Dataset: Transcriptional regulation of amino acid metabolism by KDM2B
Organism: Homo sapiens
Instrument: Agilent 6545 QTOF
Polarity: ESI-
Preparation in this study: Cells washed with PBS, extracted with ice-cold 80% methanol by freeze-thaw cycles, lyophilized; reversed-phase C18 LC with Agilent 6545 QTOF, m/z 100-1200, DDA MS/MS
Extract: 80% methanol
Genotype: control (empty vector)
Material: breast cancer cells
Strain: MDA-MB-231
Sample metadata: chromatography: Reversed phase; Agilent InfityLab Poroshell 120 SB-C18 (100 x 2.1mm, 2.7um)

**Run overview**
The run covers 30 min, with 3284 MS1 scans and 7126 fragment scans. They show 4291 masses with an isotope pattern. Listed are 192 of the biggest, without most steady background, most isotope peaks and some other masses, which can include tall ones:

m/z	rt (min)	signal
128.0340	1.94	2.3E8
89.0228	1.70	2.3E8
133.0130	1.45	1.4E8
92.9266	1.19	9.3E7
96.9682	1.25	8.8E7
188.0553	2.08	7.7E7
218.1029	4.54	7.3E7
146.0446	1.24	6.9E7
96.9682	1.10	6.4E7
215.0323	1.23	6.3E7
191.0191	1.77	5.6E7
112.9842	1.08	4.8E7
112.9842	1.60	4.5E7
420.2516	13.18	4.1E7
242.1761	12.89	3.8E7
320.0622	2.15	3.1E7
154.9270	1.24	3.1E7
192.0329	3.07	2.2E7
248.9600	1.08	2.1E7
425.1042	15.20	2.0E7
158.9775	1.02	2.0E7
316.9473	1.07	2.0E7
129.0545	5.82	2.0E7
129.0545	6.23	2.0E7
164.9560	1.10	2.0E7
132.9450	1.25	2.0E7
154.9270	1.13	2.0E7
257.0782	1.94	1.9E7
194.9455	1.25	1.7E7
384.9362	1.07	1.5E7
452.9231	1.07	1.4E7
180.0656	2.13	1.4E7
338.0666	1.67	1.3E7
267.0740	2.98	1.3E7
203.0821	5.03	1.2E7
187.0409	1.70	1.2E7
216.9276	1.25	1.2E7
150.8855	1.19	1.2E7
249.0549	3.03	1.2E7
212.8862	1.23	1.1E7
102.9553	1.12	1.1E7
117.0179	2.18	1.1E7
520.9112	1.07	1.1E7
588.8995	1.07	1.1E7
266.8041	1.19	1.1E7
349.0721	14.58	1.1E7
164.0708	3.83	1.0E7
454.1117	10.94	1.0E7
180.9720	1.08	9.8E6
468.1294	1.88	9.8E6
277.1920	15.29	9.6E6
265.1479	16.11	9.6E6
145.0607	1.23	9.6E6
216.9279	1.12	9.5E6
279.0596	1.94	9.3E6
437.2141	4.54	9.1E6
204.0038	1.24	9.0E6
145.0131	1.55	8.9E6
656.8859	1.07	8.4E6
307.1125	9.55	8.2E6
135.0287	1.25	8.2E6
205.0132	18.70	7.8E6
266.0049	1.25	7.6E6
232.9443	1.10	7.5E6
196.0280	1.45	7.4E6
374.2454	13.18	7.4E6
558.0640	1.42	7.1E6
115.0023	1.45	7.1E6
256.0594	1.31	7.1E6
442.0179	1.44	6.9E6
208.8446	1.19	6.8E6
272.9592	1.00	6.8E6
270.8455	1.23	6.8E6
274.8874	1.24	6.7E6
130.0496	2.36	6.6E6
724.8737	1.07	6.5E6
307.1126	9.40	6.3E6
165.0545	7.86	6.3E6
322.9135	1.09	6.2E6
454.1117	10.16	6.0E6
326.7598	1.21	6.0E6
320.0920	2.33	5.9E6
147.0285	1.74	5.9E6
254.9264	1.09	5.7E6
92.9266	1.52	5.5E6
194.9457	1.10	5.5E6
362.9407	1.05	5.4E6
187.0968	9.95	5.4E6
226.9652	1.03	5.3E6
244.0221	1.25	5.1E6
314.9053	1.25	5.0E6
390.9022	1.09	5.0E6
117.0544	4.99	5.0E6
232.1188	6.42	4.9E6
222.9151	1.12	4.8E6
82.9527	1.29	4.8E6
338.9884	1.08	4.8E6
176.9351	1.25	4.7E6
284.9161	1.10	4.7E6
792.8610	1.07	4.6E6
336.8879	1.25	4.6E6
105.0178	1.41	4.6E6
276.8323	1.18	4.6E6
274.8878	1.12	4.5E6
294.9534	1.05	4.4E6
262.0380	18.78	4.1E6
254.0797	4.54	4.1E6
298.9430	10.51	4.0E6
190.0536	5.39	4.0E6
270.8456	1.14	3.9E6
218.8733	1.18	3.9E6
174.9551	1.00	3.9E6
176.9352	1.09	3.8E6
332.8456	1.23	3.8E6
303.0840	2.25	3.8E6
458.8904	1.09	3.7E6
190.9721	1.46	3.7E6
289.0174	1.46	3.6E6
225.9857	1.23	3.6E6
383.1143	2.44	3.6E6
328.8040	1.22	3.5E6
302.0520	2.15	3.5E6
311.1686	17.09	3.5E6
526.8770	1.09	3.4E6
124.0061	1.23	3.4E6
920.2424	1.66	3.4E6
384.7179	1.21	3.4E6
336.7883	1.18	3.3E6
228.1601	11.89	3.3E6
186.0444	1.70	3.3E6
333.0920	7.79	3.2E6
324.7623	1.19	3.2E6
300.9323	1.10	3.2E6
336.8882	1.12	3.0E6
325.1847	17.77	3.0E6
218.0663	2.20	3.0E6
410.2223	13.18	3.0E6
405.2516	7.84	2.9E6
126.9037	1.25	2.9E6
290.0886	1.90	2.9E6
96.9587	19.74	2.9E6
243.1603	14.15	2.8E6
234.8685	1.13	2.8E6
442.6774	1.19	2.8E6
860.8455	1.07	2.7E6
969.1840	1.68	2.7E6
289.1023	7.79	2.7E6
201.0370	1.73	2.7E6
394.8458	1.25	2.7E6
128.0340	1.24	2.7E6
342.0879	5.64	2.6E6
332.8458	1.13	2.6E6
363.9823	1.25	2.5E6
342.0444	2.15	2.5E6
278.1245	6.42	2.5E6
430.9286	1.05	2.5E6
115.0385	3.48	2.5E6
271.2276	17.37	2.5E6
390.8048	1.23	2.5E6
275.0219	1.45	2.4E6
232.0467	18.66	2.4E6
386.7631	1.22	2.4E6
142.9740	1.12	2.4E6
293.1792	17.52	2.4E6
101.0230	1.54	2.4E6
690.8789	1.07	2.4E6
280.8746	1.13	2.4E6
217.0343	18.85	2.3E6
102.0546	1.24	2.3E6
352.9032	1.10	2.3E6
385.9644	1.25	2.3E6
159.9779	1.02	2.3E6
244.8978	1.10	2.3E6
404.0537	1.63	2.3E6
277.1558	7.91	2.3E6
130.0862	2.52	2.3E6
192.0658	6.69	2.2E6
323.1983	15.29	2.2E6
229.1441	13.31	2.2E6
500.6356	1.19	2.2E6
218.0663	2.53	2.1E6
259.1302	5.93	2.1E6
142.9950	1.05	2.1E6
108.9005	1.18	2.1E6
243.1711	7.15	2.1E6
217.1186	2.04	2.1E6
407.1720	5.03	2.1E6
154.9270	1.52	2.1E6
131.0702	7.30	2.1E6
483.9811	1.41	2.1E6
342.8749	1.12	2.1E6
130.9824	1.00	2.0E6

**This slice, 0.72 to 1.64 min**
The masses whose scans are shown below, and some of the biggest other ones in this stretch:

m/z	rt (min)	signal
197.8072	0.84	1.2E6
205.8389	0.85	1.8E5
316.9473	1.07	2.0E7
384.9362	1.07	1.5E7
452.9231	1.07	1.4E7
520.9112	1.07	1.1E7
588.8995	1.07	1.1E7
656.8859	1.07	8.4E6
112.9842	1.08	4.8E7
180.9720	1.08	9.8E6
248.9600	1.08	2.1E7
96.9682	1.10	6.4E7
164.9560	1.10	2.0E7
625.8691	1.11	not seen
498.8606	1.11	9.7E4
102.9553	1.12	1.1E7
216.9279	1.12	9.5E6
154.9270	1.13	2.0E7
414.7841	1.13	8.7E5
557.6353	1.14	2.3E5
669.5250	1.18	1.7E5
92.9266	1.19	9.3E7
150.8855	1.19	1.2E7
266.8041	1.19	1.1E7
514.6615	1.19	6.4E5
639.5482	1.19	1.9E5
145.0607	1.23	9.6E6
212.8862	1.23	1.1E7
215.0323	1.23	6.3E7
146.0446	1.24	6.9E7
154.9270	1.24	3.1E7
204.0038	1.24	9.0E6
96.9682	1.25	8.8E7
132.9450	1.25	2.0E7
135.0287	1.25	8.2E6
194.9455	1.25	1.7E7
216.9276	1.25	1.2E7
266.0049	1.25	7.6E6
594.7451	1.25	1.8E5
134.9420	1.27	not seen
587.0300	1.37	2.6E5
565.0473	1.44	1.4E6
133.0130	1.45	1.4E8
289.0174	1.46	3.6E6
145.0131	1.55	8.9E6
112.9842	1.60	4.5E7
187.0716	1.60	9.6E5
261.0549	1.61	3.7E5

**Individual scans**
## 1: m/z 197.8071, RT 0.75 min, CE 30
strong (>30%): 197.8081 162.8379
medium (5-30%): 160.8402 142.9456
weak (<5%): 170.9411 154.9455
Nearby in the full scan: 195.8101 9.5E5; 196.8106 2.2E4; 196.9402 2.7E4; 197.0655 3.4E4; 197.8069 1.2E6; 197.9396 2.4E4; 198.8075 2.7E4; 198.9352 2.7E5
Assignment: Reads as inorganic or metal-containing ion. Confidence 0.80.

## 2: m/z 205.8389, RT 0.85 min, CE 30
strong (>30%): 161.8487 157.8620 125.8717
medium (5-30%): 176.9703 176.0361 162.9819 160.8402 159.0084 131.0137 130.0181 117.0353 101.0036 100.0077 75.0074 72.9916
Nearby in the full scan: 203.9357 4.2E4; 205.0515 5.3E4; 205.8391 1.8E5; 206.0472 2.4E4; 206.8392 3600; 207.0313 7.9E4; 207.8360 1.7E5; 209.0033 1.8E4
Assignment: Losses from the precursor: CO2 to 161.8487.

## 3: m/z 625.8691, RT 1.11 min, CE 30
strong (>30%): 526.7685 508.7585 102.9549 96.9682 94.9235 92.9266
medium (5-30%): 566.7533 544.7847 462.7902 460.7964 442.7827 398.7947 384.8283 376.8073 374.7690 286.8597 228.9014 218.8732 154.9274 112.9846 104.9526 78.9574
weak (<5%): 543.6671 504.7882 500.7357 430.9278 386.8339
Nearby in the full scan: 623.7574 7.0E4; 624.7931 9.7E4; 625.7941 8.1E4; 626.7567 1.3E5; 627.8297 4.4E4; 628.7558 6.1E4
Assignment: Reads as inorganic or metal-containing ion. Confidence 0.65.

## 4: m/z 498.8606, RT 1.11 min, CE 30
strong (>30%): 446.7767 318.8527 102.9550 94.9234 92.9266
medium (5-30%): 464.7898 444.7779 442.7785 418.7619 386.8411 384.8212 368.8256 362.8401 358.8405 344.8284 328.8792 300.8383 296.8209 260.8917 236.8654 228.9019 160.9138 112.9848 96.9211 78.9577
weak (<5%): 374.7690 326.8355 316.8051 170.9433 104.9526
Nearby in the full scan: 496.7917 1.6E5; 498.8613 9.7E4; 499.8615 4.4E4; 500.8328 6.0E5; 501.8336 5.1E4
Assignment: Reads as inorganic or metal-containing ion. Confidence 0.65.

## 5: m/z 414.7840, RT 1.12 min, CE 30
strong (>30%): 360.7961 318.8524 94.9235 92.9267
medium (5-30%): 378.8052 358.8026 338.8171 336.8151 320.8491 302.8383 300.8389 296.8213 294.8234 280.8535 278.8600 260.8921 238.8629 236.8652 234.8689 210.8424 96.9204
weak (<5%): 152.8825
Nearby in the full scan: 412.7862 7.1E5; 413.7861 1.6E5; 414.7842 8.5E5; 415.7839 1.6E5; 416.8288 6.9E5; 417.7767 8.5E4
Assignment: Reads as inorganic or metal-containing ion. Confidence 0.80.

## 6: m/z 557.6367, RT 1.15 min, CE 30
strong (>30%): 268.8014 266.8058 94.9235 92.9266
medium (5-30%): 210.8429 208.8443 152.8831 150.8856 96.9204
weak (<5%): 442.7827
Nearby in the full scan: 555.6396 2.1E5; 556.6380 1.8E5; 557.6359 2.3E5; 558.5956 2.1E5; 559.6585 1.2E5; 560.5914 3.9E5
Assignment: Reads as inorganic or metal-containing ion. Confidence 0.65.

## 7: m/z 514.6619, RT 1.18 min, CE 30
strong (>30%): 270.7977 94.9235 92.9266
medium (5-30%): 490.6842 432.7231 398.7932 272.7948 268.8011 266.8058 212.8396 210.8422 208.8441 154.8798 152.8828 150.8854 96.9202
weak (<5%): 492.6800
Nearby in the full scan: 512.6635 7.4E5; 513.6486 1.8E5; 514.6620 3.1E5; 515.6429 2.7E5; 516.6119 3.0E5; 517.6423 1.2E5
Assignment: Reads as inorganic or metal-containing ion. Confidence 0.80.

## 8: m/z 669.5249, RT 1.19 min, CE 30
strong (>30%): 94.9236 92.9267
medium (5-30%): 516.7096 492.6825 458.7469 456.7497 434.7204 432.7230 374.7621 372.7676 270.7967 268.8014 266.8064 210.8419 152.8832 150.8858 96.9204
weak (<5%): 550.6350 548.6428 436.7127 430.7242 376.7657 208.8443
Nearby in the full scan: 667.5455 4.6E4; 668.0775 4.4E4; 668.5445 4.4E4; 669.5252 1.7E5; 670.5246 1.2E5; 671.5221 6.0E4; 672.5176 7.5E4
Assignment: Reads as inorganic or metal-containing ion. Confidence 0.80.

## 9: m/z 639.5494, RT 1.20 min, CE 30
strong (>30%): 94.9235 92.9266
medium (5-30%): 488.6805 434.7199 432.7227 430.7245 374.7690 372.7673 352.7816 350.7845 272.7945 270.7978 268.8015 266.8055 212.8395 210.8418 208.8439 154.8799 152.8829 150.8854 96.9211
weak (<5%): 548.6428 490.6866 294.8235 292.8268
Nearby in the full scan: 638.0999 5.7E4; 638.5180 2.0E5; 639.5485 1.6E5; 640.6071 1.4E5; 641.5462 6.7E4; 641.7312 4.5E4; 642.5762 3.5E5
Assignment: Reads as inorganic or metal-containing ion. Confidence 0.80.

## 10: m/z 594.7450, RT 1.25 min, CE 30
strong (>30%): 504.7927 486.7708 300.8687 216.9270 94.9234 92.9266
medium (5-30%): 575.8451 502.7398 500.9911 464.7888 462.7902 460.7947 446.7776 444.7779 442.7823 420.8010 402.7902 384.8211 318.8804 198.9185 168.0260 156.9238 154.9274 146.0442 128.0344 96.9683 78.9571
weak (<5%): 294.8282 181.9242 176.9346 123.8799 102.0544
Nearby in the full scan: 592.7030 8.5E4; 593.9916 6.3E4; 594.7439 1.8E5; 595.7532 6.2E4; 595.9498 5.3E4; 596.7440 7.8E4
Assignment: Reads as inorganic or metal-containing ion. Confidence 0.65.

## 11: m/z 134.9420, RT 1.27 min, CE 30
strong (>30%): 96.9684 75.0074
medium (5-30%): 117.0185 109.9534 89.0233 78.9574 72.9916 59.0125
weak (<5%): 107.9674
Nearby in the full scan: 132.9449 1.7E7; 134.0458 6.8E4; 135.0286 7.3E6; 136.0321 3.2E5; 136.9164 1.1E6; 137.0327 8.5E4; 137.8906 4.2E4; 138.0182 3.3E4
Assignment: Not annotated.

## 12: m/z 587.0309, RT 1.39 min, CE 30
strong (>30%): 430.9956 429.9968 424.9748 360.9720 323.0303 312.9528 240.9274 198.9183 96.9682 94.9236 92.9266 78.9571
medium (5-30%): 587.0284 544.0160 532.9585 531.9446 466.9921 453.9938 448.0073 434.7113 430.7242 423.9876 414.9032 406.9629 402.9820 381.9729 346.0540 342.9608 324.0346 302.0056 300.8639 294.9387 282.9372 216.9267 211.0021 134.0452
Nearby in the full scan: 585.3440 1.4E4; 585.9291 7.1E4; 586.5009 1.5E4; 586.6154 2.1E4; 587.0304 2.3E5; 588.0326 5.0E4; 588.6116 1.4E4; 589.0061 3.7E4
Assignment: Losses from the precursor: C6H10O5 to 424.9748, C6H12O6 to 406.9629. [M+Na-2H]- of C15H24N2O17P2; probably Uridine diphosphate glucose, O=c1nc(O)ccn1C1OC(COP(=O)(O)OP(=O)(O)OC2OC(CO)C(O)C(O)C2O)C(O)C1O or a near isomer. Another ion of the same compound would help confirm this. Confidence 0.71.

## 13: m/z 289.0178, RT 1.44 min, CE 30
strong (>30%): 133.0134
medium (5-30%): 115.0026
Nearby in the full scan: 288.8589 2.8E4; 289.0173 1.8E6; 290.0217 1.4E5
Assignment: Ion formula C8H10NaO10-; adduct and structure open. Another ion of the same compound would help confirm this. Confidence 0.91.

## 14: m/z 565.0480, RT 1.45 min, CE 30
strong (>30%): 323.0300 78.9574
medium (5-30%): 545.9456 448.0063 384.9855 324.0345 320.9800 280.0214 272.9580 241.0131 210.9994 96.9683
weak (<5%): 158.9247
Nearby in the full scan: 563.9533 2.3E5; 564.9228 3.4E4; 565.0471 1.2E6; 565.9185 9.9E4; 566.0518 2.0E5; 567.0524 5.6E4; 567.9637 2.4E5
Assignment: Appears at about the same time as scan 12, and the two masses fit one molecule, C15H24N2O17P2, as [M+Na-2H]- there and [M-H]- here. [M-H]- of Uridine diphosphate glucose (C15H24N2O17P2); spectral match. O=c1nc(O)ccn1C1OC(COP(=O)(O)OP(=O)(O)OC2OC(CO)C(O)C(O)C2O)C(O)C1O Stereochemistry is not determined. Class: Nucleosides, nucleotides, and analogues / Pyrimidine nucleotides.

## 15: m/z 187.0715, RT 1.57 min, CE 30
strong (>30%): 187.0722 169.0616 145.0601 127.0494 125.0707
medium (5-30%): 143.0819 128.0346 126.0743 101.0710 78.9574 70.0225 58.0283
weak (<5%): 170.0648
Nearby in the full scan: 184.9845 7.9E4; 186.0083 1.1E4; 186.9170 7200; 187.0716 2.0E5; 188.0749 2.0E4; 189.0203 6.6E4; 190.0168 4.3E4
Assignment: [M-H]- of Aceglutamide (C7H12N2O4); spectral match. CC(=O)NC(CCC(N)=O)C(=O)O. Compound class: Organic acids and derivatives / Carboxylic acids and derivatives.

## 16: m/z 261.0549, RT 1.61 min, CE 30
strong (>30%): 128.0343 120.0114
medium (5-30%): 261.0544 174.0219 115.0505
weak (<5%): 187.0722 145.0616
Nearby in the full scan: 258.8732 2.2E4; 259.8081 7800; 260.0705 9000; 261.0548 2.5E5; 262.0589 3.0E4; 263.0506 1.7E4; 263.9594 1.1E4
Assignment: Level 4: C9H14N2O5S | [M-H]-.

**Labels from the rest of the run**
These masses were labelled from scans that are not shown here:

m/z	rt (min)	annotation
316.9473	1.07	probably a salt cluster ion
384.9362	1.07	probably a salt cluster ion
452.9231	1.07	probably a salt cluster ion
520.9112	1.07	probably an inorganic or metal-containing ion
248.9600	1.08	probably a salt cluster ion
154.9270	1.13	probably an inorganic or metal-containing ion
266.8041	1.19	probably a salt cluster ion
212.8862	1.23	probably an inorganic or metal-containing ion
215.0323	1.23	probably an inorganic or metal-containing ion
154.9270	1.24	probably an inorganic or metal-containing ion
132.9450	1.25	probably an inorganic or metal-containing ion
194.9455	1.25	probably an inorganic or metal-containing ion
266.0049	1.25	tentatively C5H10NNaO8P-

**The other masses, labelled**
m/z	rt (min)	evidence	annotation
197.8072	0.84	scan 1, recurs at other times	probably an inorganic or metal-containing ion (perhaps background, or a peak's tail)
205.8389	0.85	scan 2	unknown
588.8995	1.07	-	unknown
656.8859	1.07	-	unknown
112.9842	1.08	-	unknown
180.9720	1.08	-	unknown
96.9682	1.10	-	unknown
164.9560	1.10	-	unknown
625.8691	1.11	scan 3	probably an inorganic or metal-containing ion (not in the survey scan, so doubtful)
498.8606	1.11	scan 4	probably an inorganic or metal-containing ion
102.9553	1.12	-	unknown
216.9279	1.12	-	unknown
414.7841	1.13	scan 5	probably an inorganic or metal-containing ion
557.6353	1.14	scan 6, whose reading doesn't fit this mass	unknown
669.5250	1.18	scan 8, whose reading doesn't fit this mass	unknown
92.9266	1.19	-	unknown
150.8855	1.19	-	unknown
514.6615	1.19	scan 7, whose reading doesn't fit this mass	unknown
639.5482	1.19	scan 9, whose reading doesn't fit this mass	unknown
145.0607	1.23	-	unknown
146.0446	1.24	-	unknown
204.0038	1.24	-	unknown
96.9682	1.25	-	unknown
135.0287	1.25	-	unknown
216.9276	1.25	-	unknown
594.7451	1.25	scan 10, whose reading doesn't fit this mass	unknown
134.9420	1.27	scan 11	unknown
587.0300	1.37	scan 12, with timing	probably [M+Na-2H]- of the molecule that gives 565.0473 (putatively Uridine diphosphate glucose or an isomer)
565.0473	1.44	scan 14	putatively Uridine diphosphate glucose or an isomer, C15H24N2O17P2 [M-H]-
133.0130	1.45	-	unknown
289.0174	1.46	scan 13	probably C8H10NaO10-
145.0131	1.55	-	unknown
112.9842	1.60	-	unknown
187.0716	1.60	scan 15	putatively Aceglutamide, C7H12N2O4 [M-H]-
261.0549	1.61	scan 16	probably C9H14N2O5S [M-H]-

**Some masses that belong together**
- At 1.44 min, 2 masses probably come from one molecule, putatively Uridine diphosphate glucose or an isomer (C15H24N2O17P2): 565.0473 [M-H]- and 587.0300 [M+Na-2H]-.